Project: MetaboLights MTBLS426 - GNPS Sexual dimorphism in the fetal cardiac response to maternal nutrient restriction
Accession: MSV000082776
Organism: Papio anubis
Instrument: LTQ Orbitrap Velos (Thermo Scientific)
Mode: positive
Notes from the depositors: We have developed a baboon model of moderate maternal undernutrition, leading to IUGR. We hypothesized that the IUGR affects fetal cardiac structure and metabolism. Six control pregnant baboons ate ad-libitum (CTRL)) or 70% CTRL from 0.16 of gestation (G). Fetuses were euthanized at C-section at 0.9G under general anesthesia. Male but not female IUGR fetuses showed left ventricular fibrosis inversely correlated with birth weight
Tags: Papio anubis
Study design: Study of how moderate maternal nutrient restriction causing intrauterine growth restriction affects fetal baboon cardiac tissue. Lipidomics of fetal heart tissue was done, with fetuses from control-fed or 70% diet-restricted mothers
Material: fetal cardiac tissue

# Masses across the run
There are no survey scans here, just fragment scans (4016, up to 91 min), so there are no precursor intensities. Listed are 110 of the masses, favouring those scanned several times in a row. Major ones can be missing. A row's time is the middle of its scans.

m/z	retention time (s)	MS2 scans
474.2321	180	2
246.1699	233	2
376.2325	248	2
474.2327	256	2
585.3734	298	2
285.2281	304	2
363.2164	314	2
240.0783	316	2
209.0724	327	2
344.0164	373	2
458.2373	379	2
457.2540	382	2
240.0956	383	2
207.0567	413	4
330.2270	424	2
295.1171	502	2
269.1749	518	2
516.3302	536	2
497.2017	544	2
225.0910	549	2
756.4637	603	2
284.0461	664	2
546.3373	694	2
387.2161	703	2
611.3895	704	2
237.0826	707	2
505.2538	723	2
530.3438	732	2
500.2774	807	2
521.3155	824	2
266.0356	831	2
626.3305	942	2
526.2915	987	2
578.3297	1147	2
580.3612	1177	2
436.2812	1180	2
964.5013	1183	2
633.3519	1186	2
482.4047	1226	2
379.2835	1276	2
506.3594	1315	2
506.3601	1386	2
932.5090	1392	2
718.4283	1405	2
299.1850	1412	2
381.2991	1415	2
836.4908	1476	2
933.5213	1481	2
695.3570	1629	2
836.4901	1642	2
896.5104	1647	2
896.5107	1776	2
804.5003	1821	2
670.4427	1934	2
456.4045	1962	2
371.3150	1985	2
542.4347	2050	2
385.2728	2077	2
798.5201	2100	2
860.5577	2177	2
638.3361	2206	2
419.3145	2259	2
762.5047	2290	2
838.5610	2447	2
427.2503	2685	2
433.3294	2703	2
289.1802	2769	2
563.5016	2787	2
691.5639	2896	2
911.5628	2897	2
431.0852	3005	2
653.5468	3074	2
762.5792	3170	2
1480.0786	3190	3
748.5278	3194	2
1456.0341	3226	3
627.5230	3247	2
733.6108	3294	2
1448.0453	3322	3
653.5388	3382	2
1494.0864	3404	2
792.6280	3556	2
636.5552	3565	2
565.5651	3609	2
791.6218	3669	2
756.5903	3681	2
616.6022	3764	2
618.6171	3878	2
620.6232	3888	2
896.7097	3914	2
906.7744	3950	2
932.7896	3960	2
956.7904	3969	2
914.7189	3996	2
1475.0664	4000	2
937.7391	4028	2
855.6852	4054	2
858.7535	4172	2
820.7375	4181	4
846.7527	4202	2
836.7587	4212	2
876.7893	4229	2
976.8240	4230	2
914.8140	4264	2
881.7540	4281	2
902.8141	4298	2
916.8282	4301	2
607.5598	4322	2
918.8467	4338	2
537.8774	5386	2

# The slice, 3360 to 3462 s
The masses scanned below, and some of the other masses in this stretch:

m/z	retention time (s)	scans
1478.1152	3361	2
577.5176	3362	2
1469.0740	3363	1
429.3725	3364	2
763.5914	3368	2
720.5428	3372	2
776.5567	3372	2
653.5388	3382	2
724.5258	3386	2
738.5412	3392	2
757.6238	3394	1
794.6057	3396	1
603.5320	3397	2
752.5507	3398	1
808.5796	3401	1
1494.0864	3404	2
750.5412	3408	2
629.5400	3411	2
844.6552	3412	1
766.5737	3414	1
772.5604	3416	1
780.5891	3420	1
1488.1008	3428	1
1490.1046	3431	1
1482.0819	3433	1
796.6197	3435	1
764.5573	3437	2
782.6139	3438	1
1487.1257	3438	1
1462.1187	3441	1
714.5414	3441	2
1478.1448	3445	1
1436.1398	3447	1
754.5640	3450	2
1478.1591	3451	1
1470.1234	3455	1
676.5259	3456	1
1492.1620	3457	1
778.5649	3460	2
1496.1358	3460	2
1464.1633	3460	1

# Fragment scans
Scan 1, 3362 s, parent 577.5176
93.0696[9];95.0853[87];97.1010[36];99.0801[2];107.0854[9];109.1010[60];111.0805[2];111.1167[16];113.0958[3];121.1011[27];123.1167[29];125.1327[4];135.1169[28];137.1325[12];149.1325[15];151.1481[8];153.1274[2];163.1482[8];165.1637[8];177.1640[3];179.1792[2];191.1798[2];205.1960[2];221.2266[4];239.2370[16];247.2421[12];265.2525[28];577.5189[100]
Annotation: Ion formula C37H69O4+; adduct and structure open. (p = 1.00). Likely class: Glycerolipids.
Assigned peaks: m/z 577.5189 C37H69O4+ (precursor); m/z 265.2525 C18H33O+; m/z 247.2421 C18H31+; m/z 239.2370 C16H31O+; m/z 221.2266 C16H29+; m/z 165.1637 C12H21+; m/z 163.1482 C12H19+; m/z 151.1481 C11H19+; m/z 149.1325 C11H17+; m/z 137.1325 C10H17+; m/z 135.1169 C10H15+; m/z 125.1327 C9H17+; m/z 123.1167 C9H15+; m/z 121.1011 C9H13+; m/z 111.1167 C8H15+; m/z 109.1010 C8H13+; m/z 107.0854 C8H11+; m/z 97.1010 C7H13+; m/z 95.0853 C7H11+; m/z 93.0696 C7H9+

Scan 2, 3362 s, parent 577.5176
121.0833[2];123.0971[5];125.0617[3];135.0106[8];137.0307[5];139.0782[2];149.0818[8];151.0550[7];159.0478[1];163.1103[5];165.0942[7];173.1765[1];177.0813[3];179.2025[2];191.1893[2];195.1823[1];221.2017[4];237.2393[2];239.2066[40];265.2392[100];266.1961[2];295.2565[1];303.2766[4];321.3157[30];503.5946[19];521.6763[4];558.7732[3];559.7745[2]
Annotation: Ion formula C37H69O4+; adduct and structure open. A better scan would help confirm this. Some main peaks are unassigned, so the spectrum may be mixed.

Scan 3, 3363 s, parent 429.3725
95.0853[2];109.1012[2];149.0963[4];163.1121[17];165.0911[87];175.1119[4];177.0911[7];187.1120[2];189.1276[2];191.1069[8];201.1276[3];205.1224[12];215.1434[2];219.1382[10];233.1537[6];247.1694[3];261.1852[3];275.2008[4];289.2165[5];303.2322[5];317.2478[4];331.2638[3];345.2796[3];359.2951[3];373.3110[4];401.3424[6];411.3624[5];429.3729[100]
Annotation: Ion formula C29H49O2+; adduct and structure open. (p = 0.99). Likely class: Prenol lipids.
Assigned peaks: m/z 429.3729 C29H49O2+ (precursor); m/z 411.3624 C29H47O+ (H2O lost); m/z 401.3424 C27H45O2+ (C2H4 lost); m/z 373.3110 C25H41O2+ (C4H8 lost); m/z 317.2478 C21H33O2+; m/z 303.2322 C20H31O2+; m/z 289.2165 C19H29O2+; m/z 275.2008 C18H27O2+; m/z 247.1694 C16H23O2+; m/z 233.1537 C15H21O2+; m/z 219.1382 C14H19O2+; m/z 205.1224 C13H17O2+; m/z 191.1069 C12H15O2+; m/z 177.0911 C11H13O2+; m/z 175.1119 C12H15O+; m/z 165.0911 C10H13O2+; m/z 163.1121 C11H15O+; m/z 149.0963 C10H13O+

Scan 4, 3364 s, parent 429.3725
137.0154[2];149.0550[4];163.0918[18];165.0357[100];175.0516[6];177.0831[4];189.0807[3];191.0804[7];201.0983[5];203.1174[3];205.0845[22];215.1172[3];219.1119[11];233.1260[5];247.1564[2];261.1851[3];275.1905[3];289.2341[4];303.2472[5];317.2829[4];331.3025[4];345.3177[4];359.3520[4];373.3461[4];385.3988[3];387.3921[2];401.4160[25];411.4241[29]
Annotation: Ion formula C29H49O2+; adduct and structure open. A better scan would help confirm this. Some main peaks are unassigned, so the spectrum may be mixed.

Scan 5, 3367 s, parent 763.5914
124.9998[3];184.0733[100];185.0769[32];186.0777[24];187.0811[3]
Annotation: Ion formula probably C41H84N2O8P+. (p = 0.68).
Assigned peaks: m/z 186.0777 C11H10N2O+•; m/z 184.0733 C5H15NO4P+

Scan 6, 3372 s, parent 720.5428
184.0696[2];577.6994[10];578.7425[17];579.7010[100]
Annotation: Ion formula probably C39H77NO8P+. The selected precursor is its M+2 isotope peak.

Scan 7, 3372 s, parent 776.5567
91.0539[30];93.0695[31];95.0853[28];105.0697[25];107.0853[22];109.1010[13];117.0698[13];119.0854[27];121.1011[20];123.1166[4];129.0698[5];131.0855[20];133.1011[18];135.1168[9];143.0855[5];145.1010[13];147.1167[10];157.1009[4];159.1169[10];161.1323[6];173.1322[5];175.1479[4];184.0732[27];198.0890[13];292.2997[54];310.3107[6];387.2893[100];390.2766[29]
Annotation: Ion formula C45H79NO7P+; adduct and structure open. (p = 0.99). Likely class: Glycerophospholipids.
Assigned peaks: m/z 387.2893 C25H39O3+; m/z 310.3107 C20H40NO+; m/z 292.2997 C20H38N+; m/z 198.0890 C6H17NO4P+; m/z 184.0732 C5H15NO4P+; m/z 173.1322 C13H17+; m/z 161.1323 C12H17+; m/z 159.1169 C12H15+; m/z 157.1009 C12H13+; m/z 147.1167 C11H15+; m/z 145.1010 C11H13+; m/z 143.0855 C11H11+; m/z 135.1168 C10H15+; m/z 133.1011 C10H13+; m/z 131.0855 C10H11+; m/z 129.0698 C10H9+; m/z 121.1011 C9H13+; m/z 119.0854 C9H11+; m/z 117.0698 C9H9+; m/z 109.1010 C8H13+; m/z 107.0853 C8H11+; m/z 105.0697 C8H9+; m/z 95.0853 C7H11+; m/z 93.0695 C7H9+; m/z 91.0539 C7H7+

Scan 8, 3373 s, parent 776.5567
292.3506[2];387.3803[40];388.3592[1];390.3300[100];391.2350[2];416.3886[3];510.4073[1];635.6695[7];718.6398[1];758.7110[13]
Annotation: Ion formula C45H79NO7P+; adduct and structure open. (p = 0.97) Likely class: Glycerophospholipids. A better scan would help confirm this.

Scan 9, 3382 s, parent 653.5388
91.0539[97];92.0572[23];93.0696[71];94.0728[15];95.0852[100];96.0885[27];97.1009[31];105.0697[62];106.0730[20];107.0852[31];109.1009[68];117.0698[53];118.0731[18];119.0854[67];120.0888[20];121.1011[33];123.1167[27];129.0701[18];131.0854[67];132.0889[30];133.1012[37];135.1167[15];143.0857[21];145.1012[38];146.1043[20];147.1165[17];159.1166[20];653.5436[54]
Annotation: By mass alone: 159.1166 C12H15+, 147.1165 C11H15+, 145.1012 C11H13+, 143.0857 C11H11+, 135.1167 C10H15+, 133.1012 C10H13+, 131.0854 C10H11+, 129.0701 C10H9+, 123.1167 C9H15+, 121.1011 C9H13+, 119.0854 C9H11+, 117.0698 C9H9+, 109.1009 C8H13+, 107.0852 C8H11+, 105.0697 C8H9+, 97.1009 C7H13+, 95.0852 C7H11+, 93.0696 C7H9+, 91.0539 C7H7+. Formula: undetermined. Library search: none.

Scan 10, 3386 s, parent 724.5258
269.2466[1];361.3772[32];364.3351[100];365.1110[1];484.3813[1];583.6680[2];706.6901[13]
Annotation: Tentatively the lipid PE 36:3 (C41H76NO8P, [M+H-H2O]+). (p = 0.67)

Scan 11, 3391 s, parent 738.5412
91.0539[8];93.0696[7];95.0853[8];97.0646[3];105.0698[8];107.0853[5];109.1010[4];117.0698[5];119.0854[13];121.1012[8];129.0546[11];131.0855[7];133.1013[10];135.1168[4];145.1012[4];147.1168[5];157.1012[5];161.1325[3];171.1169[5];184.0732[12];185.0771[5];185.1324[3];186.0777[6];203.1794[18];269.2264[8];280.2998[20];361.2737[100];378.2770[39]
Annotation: Ion formula C42H77NO7P+; adduct and structure open. (p = 1.00). Likely class: Glycerophospholipids.
Assigned peaks: m/z 361.2737 C23H37O3+; m/z 280.2998 C19H38N+; m/z 269.2264 C20H29+; m/z 203.1794 C15H23+; m/z 184.0732 C5H15NO4P+; m/z 171.1169 C13H15+; m/z 157.1012 C12H13+; m/z 147.1168 C11H15+; m/z 145.1012 C11H13+; m/z 133.1013 C10H13+; m/z 131.0855 C10H11+; m/z 129.0546 C6H9O3+; m/z 121.1012 C9H13+; m/z 119.0854 C9H11+; m/z 117.0698 C9H9+; m/z 109.1010 C8H13+; m/z 107.0853 C8H11+; m/z 105.0698 C8H9+; m/z 95.0853 C7H11+; m/z 93.0696 C7H9+; m/z 91.0539 C7H7+

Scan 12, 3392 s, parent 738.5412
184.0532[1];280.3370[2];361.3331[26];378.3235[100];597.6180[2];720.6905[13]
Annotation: Ion formula C42H77NO7P+; adduct and structure open. A better scan would help confirm this.

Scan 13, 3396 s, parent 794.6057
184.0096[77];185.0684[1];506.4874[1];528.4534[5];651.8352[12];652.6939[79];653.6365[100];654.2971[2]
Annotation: Ion formula probably C46H85NO7P+. A better scan would help confirm this. Some main peaks are unassigned, so the spectrum may be mixed.

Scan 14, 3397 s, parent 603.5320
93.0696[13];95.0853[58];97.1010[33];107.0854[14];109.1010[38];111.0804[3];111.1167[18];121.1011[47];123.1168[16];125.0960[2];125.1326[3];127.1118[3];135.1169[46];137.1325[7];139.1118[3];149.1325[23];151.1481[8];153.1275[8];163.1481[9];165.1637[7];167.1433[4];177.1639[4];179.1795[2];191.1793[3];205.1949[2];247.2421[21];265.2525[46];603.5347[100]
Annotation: Likely formula C39H72O5 ([M+H-H2O]+, ion C39H71O4+). (p = 0.96). Likely class: Glycerolipids.
Assigned peaks: m/z 603.5347 C39H71O4+ (precursor); m/z 265.2525 C18H33O+; m/z 247.2421 C18H31+; m/z 191.1793 C14H23+; m/z 177.1639 C13H21+; m/z 167.1433 C11H19O+; m/z 165.1637 C12H21+; m/z 163.1481 C12H19+; m/z 153.1275 C10H17O+; m/z 151.1481 C11H19+; m/z 149.1325 C11H17+; m/z 139.1118 C9H15O+; m/z 137.1325 C10H17+; m/z 135.1169 C10H15+; m/z 127.1118 C8H15O+; m/z 125.1326 C9H17+; m/z 123.1168 C9H15+; m/z 121.1011 C9H13+; m/z 111.1167 C8H15+; m/z 111.0804 C7H11O+; m/z 109.1010 C8H13+; m/z 107.0854 C8H11+; m/z 97.1010 C7H13+; m/z 95.0853 C7H11+; m/z 93.0696 C7H9+

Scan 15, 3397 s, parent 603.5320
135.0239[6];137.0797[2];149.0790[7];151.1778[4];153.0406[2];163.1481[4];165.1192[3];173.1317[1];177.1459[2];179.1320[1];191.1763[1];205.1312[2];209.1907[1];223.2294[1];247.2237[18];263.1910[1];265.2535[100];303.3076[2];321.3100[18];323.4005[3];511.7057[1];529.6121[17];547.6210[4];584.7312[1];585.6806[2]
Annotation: Ion formula probably C39H71O4+. (p = 0.82).
Assigned peaks: m/z 265.2535 C18H33O+

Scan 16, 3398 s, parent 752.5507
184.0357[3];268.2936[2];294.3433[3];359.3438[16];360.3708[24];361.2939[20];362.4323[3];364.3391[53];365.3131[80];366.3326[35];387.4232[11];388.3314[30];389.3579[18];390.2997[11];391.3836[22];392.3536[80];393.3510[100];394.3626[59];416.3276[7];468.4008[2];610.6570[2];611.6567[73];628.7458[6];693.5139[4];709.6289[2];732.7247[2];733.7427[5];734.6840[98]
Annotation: Ion formula probably C43H77NO7P+. The selected precursor is its M+2 isotope peak.

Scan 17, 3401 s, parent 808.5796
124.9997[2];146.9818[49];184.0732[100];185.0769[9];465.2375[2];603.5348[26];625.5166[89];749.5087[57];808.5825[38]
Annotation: Ion formula probably C44H84NNaO8P+. A better scan would help confirm this. (p = 0.56).
Assigned peaks: m/z 808.5825 C44H84NNaO8P+ (precursor); m/z 749.5087 C41H75NaO8P+ (C3H9N lost); m/z 146.9818 C2H5NaO4P+

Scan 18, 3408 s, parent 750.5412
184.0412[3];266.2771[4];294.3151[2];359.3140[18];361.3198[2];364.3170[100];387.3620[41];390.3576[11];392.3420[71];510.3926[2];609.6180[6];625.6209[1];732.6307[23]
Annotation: Ion formula probably C43H77NO7P+. (p = 0.65).
Assigned peaks: m/z 390.3576 C22H48NO4+; m/z 387.3620 C27H47O+; m/z 359.3140 C21H43O4+

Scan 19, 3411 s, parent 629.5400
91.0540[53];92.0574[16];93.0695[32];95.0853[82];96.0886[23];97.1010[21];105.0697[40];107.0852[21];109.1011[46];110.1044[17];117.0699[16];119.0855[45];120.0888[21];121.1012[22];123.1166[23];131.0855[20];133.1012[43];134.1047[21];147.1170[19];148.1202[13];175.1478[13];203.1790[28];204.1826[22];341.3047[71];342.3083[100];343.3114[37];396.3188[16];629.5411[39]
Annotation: By mass alone: 147.1170 C11H15+, 133.1012 C10H13+, 131.0855 C10H11+, 123.1166 C9H15+, 121.1012 C9H13+, 119.0855 C9H11+, 117.0699 C9H9+, 109.1011 C8H13+, 107.0852 C8H11+, 105.0697 C8H9+, 97.1010 C7H13+, 95.0853 C7H11+, 93.0695 C7H9+, 91.0540 C7H7+. Formula: undetermined. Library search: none.

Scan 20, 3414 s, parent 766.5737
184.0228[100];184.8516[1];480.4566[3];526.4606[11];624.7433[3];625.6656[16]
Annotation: Ion formula probably C44H81NO7P+.

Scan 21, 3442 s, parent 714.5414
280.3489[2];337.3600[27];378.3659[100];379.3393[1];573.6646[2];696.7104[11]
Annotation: Ion formula C40H77NO7P+; adduct and structure open. A better scan would help confirm this. Some main peaks are unassigned, so the spectrum may be mixed.

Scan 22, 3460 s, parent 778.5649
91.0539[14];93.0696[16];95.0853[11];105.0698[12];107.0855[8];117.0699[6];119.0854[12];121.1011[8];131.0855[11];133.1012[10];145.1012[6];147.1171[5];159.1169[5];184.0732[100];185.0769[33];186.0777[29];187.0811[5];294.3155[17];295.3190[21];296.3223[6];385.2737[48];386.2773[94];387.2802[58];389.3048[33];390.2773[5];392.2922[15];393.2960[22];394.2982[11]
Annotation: By mass alone: 159.1169 C12H15+, 145.1012 C11H13+, 133.1012 C10H13+, 131.0855 C10H11+, 121.1011 C9H13+, 119.0854 C9H11+, 117.0699 C9H9+, 107.0855 C8H11+, 105.0698 C8H9+, 95.0853 C7H11+, 93.0696 C7H9+, 91.0539 C7H7+. Formula: undetermined. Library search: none.

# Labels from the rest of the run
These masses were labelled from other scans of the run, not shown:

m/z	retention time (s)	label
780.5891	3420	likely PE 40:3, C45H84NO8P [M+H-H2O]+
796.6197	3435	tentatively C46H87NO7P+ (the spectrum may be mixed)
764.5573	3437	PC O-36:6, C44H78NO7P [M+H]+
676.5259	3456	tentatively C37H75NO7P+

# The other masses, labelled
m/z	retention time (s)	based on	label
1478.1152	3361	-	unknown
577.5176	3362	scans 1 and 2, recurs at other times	C37H69O4+ (perhaps background, or a peak's tail)
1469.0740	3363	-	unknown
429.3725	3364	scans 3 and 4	C29H49O2+
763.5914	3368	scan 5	tentatively C41H84N2O8P+
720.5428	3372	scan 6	perhaps an isotope peak of C39H77NO8P+
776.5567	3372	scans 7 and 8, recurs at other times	C45H79NO7P+ (perhaps background, or a peak's tail)
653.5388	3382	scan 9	unknown
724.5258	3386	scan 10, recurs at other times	tentatively PE 36:3, C41H76NO8P [M+H-H2O]+ (perhaps background, or a peak's tail)
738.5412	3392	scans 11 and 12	C42H77NO7P+
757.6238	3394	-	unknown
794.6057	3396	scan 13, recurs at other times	tentatively C46H85NO7P+ (the spectrum may be mixed) (perhaps background, or a peak's tail)
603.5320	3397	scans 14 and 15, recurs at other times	probably C39H72O5 [M+H-H2O]+ (perhaps background, or a peak's tail)
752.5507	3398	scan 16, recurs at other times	perhaps an isotope peak of C43H77NO7P+ (perhaps background, or a peak's tail)
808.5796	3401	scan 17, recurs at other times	tentatively C44H84NNaO8P+ (perhaps background, or a peak's tail)
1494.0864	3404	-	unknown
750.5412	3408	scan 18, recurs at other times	tentatively C43H77NO7P+ (perhaps background, or a peak's tail)
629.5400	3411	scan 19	unknown
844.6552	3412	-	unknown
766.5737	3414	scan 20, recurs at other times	tentatively C44H81NO7P+ (perhaps background, or a peak's tail)
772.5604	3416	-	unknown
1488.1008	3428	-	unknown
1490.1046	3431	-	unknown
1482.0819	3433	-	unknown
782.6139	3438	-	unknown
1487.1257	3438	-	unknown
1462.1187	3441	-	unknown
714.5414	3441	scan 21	probably C40H77NO7P+ (the spectrum may be mixed)
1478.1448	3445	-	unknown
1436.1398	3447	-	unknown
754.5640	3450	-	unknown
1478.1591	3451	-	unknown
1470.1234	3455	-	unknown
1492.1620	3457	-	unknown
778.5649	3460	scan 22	unknown
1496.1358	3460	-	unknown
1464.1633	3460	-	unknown